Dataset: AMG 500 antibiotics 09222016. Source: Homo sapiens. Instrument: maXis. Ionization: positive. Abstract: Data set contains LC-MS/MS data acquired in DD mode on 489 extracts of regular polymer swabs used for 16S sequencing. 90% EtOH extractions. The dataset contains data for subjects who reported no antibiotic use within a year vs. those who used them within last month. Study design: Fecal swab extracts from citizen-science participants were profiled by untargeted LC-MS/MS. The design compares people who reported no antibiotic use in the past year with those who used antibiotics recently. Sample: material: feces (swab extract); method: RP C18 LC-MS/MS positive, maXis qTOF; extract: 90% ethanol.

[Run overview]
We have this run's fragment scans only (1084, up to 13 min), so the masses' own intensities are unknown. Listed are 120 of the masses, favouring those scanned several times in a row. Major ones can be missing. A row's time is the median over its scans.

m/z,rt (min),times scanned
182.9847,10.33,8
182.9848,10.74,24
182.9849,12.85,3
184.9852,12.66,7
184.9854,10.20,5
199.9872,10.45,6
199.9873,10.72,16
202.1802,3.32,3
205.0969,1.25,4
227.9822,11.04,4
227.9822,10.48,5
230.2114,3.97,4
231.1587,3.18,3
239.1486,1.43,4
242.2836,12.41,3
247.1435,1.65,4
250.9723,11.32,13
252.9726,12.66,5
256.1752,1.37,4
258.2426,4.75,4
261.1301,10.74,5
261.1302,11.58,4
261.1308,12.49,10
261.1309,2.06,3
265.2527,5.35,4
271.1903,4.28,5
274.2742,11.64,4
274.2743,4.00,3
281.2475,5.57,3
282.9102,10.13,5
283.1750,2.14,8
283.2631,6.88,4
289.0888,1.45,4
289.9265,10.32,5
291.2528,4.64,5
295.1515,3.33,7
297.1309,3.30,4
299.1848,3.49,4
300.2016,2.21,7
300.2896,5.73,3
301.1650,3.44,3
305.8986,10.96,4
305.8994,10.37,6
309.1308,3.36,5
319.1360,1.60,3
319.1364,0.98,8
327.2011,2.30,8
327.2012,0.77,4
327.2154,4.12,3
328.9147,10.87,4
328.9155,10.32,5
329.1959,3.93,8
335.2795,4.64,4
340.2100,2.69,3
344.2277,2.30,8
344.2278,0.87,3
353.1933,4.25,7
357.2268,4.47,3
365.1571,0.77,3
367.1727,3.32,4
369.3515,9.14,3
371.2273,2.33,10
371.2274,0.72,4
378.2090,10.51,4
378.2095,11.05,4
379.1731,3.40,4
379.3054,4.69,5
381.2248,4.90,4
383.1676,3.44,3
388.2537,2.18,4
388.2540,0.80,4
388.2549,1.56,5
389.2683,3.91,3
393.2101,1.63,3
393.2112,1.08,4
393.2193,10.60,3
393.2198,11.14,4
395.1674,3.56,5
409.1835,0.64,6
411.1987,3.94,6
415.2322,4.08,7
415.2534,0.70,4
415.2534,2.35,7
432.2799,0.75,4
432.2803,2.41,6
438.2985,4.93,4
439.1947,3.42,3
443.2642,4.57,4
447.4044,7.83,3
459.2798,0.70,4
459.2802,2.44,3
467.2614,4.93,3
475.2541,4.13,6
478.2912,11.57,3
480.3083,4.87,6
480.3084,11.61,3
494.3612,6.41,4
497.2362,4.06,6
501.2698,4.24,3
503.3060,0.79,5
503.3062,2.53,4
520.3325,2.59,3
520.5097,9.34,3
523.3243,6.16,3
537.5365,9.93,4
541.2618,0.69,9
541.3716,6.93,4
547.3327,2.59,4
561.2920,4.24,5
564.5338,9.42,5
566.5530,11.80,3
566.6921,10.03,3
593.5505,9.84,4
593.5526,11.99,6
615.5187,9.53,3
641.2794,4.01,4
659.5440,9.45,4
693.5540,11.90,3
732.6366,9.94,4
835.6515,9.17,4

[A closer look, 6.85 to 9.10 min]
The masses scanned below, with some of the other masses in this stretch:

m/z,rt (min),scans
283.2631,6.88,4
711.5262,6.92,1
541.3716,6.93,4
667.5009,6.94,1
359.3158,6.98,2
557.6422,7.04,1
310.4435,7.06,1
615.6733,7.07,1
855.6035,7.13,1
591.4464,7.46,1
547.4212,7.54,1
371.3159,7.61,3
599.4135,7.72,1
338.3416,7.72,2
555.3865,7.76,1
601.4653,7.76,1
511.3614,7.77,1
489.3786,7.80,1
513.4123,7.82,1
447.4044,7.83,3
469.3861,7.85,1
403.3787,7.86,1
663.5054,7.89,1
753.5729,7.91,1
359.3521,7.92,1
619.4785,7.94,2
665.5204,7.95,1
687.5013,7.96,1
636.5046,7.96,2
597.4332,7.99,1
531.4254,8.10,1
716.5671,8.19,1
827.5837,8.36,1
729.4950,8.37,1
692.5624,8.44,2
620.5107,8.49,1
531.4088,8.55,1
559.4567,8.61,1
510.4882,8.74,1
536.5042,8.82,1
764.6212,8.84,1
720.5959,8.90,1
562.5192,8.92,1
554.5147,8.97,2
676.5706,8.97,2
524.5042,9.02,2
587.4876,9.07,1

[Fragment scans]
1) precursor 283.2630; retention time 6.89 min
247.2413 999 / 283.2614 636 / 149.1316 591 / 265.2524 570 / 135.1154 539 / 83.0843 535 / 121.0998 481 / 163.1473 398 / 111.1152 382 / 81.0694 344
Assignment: Composition C18H35O2+; not identified further.
Assigned peaks: 81.0694 C6H9+; 83.0843 C6H11+; 121.0998 C9H13+; 149.1316 C11H17+; 247.2413 C18H31+ (loss of 2 H2O); 265.2524 C18H33O+ (loss of H2O); 283.2614 precursor

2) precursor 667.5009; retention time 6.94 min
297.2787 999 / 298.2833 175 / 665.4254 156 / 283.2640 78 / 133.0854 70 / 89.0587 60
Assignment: Small ions: 133.0854 C6H13O3+, 89.0587 C4H9O2+.

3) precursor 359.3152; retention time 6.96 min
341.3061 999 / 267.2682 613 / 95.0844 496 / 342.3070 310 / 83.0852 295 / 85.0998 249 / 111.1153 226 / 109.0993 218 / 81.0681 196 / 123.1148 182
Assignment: Composition C21H43O4+; not identified further. This scan alone may not settle the call.

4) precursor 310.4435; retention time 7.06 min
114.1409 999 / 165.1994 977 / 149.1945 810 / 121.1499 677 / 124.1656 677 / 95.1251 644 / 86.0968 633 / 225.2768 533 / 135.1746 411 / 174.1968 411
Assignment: Small ions: 86.0968 C5H12N+. Often a marker: 86.0968 (leucine or isoleucine immonium); isomers are possible.

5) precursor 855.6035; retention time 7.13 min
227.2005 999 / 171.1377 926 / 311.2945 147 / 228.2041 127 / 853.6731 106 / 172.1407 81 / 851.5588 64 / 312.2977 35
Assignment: Tentatively CCCCCCCCCCCC(=O)OCCOCCOCCOCCOCCOCCOCCOCCOCCOCCOCCOCCOC(=O)CCCCCCC or a related isomer (C44H86O15, [M+H]+).
Assigned peaks: 171.1377 C10H19O2+; 227.2005 C14H27O2+; 311.2945 C20H39O2+
Structure candidates for C44H86O15 [M+H]+, most likely first: 0.41 CCCCCCCCCCCC(=O)OCCOCCOCCOCCOCCOCCOCCOCCOCCOCCOCCOCCOC(=O)CCCCCCC; 0.05 CCCCCCCCCCCC(=O)OCCOCCOCCOCCOCCOCCOCCOCCOCCOCCOCCOCCOC(=O)C(CC)CCCC; 0.54 not listed

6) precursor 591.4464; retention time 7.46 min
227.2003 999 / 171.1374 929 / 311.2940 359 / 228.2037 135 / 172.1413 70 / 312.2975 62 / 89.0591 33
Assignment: Likely CCCCCCCCCCCC(=O)OCCOCCOCCOCCOCCOCCOC(=O)CCCCCCC or a close isomer (C32H62O9, [M+H]+).
Assigned peaks: 171.1374 C10H19O2+; 227.2003 C14H27O2+; 311.2940 C20H39O2+

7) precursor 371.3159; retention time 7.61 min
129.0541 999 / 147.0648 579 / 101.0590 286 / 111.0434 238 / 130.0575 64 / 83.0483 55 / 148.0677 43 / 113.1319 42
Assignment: Level 3: C22H42O4 | [M+H]+ | Di(2-ethylhexyl) adipate or isomer | CCCCC(CC)COC(=O)CCCCC(=O)OCC(CC)CCCC. Compound class: Lipids and lipid-like molecules / Fatty Acyls.
Assigned peaks: 101.0590 C5H9O2+; 111.0434 C6H7O2+; 129.0541 C6H9O3+; 147.0648 C6H11O4+

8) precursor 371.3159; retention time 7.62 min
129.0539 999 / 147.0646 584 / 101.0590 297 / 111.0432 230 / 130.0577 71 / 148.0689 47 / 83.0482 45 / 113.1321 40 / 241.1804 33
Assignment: C22H42O4, [M+H]+: Di(2-ethylhexyl) adipate or an isomer (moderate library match). CCCCC(CC)COC(=O)CCCCC(=O)OCC(CC)CCCC. Belongs to Fatty Acyls.
Assigned peaks: 101.0590 C5H9O2+; 111.0432 C6H7O2+; 129.0539 C6H9O3+; 147.0646 C6H11O4+

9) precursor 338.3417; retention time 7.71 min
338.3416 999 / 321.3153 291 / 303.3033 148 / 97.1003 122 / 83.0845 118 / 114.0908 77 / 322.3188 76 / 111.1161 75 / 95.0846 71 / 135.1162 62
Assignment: FA 22:1 amide, C22H43NO, [M+H]+ (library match). Compound class: fatty acid amide.
Assigned peaks: 83.0845 C6H11+; 95.0846 C7H11+; 97.1003 C7H13+; 111.1161 C8H15+; 114.0908 C6H12NO+; 135.1162 C10H15+; 303.3033 C22H39+ (loss of H2O + NH3); 321.3153 C22H41O+ (loss of NH3); 338.3416 precursor

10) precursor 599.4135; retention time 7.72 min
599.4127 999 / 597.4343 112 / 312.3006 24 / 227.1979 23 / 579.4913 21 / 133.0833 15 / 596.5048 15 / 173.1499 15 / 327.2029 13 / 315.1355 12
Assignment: Best ion formula, uncertain: C33H59O9+. This scan alone may not settle the call.

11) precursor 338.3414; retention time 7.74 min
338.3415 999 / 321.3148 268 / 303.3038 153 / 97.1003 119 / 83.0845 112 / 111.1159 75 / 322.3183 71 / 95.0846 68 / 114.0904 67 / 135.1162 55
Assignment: Tentatively the lipid FA 22:1 amide (C22H43NO, [M+H]+).
Assigned peaks: 83.0845 C6H11+; 95.0846 C7H11+; 97.1003 C7H13+; 111.1159 C8H15+; 114.0904 C6H12NO+; 135.1162 C10H15+; 303.3038 C22H39+ (loss of H2O + NH3); 321.3148 C22H41O+ (loss of NH3); 338.3415 precursor

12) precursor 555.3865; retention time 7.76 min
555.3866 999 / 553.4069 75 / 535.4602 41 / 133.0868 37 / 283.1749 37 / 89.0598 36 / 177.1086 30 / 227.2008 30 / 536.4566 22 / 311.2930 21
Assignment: Small ions: 89.0598 C4H9O2+. Often a marker: 89.0598 (polyethylene glycol unit); isomers are possible.

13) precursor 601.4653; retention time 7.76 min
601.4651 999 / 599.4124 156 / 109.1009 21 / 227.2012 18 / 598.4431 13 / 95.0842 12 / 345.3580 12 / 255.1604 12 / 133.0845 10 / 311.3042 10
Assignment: Best ion formula, uncertain: C32H66NaO8+. Another ion of the same compound would help confirm this.

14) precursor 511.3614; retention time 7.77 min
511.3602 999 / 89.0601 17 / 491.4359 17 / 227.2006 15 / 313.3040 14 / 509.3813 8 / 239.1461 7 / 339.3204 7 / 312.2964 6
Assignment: Composition C27H52NaO7+; not identified further. Another ion of the same compound would help confirm this.

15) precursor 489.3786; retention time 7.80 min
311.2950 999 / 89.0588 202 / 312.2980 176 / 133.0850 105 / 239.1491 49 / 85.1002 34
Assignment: Composition C27H53O7+; not identified further.

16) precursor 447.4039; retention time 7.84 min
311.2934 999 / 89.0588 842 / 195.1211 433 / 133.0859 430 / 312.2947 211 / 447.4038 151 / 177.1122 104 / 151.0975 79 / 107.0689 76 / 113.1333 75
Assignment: Small ions: 151.0975 C7H11N4+, 133.0859 C6H13O3+, 89.0588 C4H9O2+. Often a marker: 133.0859 (polyethylene glycol unit), 89.0588 (polyethylene glycol unit); isomers are possible.

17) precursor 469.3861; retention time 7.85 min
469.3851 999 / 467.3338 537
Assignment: Composition C26H54NaO5+; not identified further. Another ion of the same compound would help confirm this.

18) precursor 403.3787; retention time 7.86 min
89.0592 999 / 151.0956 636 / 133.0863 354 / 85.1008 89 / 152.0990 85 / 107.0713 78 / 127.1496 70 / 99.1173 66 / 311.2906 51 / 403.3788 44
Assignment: C24H51O4+; most likely C24H50O4 as [M+H]+. No structure assigned. This scan alone may not settle the call.
Assigned peaks: 85.1008 C6H13+; 99.1173 C7H15+; 151.0956 C6H15O4+; 403.3788 precursor
Structure candidates for C24H50O4 [M+H]+, most likely first: 0.28 2-[2-(2-octadecoxyethoxy)ethoxy]ethanol, CCCCCCCCCCCCCCCCCCOCCOCCOCCO; 0.72 not listed

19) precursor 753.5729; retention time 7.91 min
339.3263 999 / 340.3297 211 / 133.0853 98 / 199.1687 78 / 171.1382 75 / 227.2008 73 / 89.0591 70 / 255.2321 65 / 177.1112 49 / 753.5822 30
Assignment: Small ions: 133.0853 C6H13O3+, 89.0591 C4H9O2+.

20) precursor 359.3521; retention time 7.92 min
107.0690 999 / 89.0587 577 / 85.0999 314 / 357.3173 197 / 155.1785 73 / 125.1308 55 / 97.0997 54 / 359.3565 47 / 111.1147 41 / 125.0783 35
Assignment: Best ion formula, uncertain: C22H47O3+. This scan alone may not settle the call.
Assigned peaks: 107.0690 C4H11O3+; 155.1785 C11H23+
Structure candidates for C22H46O3 [M+H]+, most likely first: 0.14 2-(2-octadecoxyethoxy)ethanol, CCCCCCCCCCCCCCCCCCOCCOCCO; 0.09 2-methoxy-3-octadecoxypropan-1-ol, CCCCCCCCCCCCCCCCCCOCC(CO)OC; 0.07 1-methoxy-3-octadecoxypropan-2-ol, CCCCCCCCCCCCCCCCCCOCC(O)COC; 0.06 2-[2-(16-methylheptadecoxy)ethoxy]ethanol, CC(C)CCCCCCCCCCCCCCCOCCOCCO; 0.04 4-octadecoxybutane-1,3-diol, CCCCCCCCCCCCCCCCCCOCC(O)CCO; 0.60 not listed

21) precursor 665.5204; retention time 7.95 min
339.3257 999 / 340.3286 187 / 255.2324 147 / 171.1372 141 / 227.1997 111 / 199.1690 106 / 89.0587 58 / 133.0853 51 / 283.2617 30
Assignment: Best ion formula, uncertain: C36H73O10+.
Assigned peaks: 171.1372 C10H19O2+; 199.1690 C12H23O2+; 227.1997 C14H27O2+; 339.3257 C22H43O2+

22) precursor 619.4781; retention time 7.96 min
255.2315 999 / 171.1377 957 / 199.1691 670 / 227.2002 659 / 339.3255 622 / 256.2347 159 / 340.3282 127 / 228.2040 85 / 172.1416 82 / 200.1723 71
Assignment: Formula candidates: C34H67O9+, score 0.83; C35H63N4O5+, score 0.09. The first would be C34H66O9 as [M+H]+. Assuming C34H67O9+: assigned ions: 339.3255 C22H43O2+, 255.2315 C16H31O2+, 227.2002 C14H27O2+, 199.1691 C12H23O2+, 171.1377 C10H19O2+.

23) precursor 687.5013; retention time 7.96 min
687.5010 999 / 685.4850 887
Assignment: C36H72NaO10+; most likely C36H72O10 as [M+Na]+. No structure assigned.

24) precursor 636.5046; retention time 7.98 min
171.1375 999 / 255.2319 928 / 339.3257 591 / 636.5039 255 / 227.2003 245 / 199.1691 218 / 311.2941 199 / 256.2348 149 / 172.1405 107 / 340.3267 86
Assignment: Best ion formula, uncertain: C34H70NO9+.
Assigned peaks: 171.1375 C10H19O2+; 199.1691 C12H23O2+; 227.2003 C14H27O2+; 255.2319 C16H31O2+; 311.2941 C20H39O2+; 339.3257 C22H43O2+; 636.5039 precursor
Structure candidates for C34H66O9 [M+NH4]+, most likely first: 0.15 CCCCCCCCCCCCCC(=O)OCCOCCOCCOCCOCCOCCOC(=O)CCCCCCC (in silico); 0.85 not listed

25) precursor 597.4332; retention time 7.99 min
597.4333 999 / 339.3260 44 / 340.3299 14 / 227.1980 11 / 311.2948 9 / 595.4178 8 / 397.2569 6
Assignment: Best ion formula, uncertain: C32H62NaO8+. This scan alone may not settle the call.
Assigned peaks: 311.2948 C20H39O2+; 339.3260 C22H43O2+; 597.4333 precursor

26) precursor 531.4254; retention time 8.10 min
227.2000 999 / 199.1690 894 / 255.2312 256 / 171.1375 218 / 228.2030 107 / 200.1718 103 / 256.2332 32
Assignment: Best ion formula, uncertain: C30H59O7+.
Assigned peaks: 171.1375 C10H19O2+; 199.1690 C12H23O2+; 227.2000 C14H27O2+; 255.2312 C16H31O2+
Structure candidates for C30H58O7 [M+H]+, most likely first: 0.48 CCCCCCCCCCCC(=O)OCCOCCOCCOCCOC(=O)CCCCCCCCC; 0.52 not listed

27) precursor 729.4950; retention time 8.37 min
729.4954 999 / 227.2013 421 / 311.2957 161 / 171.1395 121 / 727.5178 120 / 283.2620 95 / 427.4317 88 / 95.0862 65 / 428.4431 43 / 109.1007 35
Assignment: Small ions: 109.1007 C8H13+.

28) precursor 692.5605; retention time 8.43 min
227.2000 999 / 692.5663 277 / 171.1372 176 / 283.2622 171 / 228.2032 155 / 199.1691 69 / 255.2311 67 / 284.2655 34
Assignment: Formula candidates: C45H74NO4+, score 0.77; C38H79NO7P+, score 0.22. Assuming C45H74NO4+: assigned product ions: 283.2622 C18H35O2+, 255.2311 C16H31O2+, 227.2000 C14H27O2+, 199.1691 C12H23O2+, 171.1372 C10H19O2+.

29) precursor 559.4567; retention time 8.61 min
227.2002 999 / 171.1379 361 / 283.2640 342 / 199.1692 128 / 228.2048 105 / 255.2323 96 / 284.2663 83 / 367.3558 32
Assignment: Best ion formula, uncertain: C32H63O7+.
Assigned peaks: 171.1379 C10H19O2+; 199.1692 C12H23O2+; 227.2002 C14H27O2+
Structure candidates for C32H62O7 [M+H]+, most likely first: 0.43 CCCCCCCCCCCC(=O)OCCOCCOCCOCCOC(=O)CCCCCCCCCCC; 0.57 not listed

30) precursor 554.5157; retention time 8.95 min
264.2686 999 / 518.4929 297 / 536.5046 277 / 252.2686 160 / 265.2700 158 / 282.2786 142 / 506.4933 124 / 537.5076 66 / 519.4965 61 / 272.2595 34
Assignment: C34H68NO4+; most likely C34H67NO4 as [M+H]+. No structure assigned.
Assigned peaks: 252.2686 C17H34N+; 264.2686 C18H34N+; 282.2786 C18H36NO+; 506.4933 C33H64NO2+ (loss of CH4O2); 518.4929 C34H64NO2+ (loss of 2 H2O)

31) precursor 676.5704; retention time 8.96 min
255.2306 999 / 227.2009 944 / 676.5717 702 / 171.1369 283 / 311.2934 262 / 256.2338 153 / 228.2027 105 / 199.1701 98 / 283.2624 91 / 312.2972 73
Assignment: Tentatively CCCCCCCCCCCCCCCC(=O)OCCOCCOCCOCCOCCOC(=O)CCCCCCCCCCC or a related isomer (C38H74O8, [M+NH4]+). This scan alone may not settle the call.
Assigned peaks: 171.1369 C10H19O2+; 227.2009 C14H27O2+; 255.2306 C16H31O2+; 283.2624 C18H35O2+; 311.2934 C20H39O2+; 676.5717 precursor

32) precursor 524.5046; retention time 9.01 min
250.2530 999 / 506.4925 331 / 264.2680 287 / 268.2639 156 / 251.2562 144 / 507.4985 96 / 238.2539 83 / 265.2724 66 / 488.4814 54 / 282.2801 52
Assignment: C33H66NO3+; most likely C33H65NO3 as [M+H]+. No structure assigned. Class: Sphingolipids.
Assigned peaks: 250.2530 C17H32N+; 264.2680 C18H34N+; 488.4814 C33H62NO+ (loss of 2 H2O); 506.4925 C33H64NO2+ (loss of H2O)

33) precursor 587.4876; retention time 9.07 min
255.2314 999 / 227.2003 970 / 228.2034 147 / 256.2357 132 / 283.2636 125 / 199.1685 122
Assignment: Best ion formula, uncertain: C34H67O7+.
Assigned peaks: 199.1685 C12H23O2+; 227.2003 C14H27O2+; 255.2314 C16H31O2+

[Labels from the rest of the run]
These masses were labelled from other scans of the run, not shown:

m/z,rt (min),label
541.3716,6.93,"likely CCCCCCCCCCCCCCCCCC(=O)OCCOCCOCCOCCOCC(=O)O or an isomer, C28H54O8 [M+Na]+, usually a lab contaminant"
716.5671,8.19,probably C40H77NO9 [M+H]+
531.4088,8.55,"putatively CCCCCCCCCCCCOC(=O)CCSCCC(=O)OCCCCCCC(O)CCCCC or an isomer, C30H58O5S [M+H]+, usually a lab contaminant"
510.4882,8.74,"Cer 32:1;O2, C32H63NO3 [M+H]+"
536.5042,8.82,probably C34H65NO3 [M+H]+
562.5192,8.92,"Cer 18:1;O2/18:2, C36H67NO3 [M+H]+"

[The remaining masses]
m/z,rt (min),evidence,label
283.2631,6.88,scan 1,C18H35O2+
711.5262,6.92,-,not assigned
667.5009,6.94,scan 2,not assigned
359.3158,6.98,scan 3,probably C21H43O4+
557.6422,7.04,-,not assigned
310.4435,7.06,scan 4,not assigned
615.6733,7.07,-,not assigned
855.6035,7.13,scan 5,"tentatively CCCCCCCCCCCC(=O)OCCOCCOCCOCCOCCOCCOCCOCCOCCOCCOCCOCCOC(=O)CCCCCCC or an isomer, C44H86O15 [M+H]+, usually a lab contaminant"
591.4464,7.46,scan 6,"likely CCCCCCCCCCCC(=O)OCCOCCOCCOCCOCCOCCOC(=O)CCCCCCC or an isomer, C32H62O9 [M+H]+, usually a lab contaminant"
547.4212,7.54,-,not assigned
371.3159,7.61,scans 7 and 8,"tentatively Di(2-ethylhexyl) adipate or an isomer, C22H42O4 [M+H]+, usually a lab contaminant"
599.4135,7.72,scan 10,tentatively C33H59O9+
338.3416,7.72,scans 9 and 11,"putatively FA 22:1 amide, C22H43NO [M+H]+, usually a lab contaminant"
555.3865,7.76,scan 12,not assigned
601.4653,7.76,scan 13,tentatively C32H66NaO8+
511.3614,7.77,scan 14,probably C27H52NaO7+
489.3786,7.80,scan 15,probably C27H53O7+
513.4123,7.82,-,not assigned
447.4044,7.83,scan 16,not assigned
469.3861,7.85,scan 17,probably C26H54NaO5+
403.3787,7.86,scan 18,probably C24H50O4 [M+H]+
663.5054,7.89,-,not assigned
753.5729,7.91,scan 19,not assigned
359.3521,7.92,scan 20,tentatively C22H47O3+
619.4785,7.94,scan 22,not assigned
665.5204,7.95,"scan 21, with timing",probably [M+H]+ of the molecule that gives 687.5013 (C36H72O10)
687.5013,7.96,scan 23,probably C36H72O10 [M+Na]+
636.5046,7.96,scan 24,tentatively C34H70NO9+
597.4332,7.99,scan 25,tentatively C32H62NaO8+
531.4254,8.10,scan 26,tentatively C30H59O7+
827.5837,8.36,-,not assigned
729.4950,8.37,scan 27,not assigned
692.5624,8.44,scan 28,not assigned
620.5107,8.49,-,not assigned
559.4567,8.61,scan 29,tentatively C32H63O7+
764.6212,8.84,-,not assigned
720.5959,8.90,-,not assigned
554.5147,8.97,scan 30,probably C34H67NO4 [M+H]+
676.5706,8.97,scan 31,"tentatively CCCCCCCCCCCCCCCC(=O)OCCOCCOCCOCCOCCOC(=O)CCCCCCCCCCC or an isomer, C38H74O8 [M+NH4]+, usually a lab contaminant"
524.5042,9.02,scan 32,probably C33H65NO3 [M+H]+
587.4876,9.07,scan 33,tentatively C34H67O7+

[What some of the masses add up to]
- At 7.96 min, 2 masses probably come from one molecule, C36H72O10: 687.5013 [M+Na]+ and 665.5204 [M+H]+.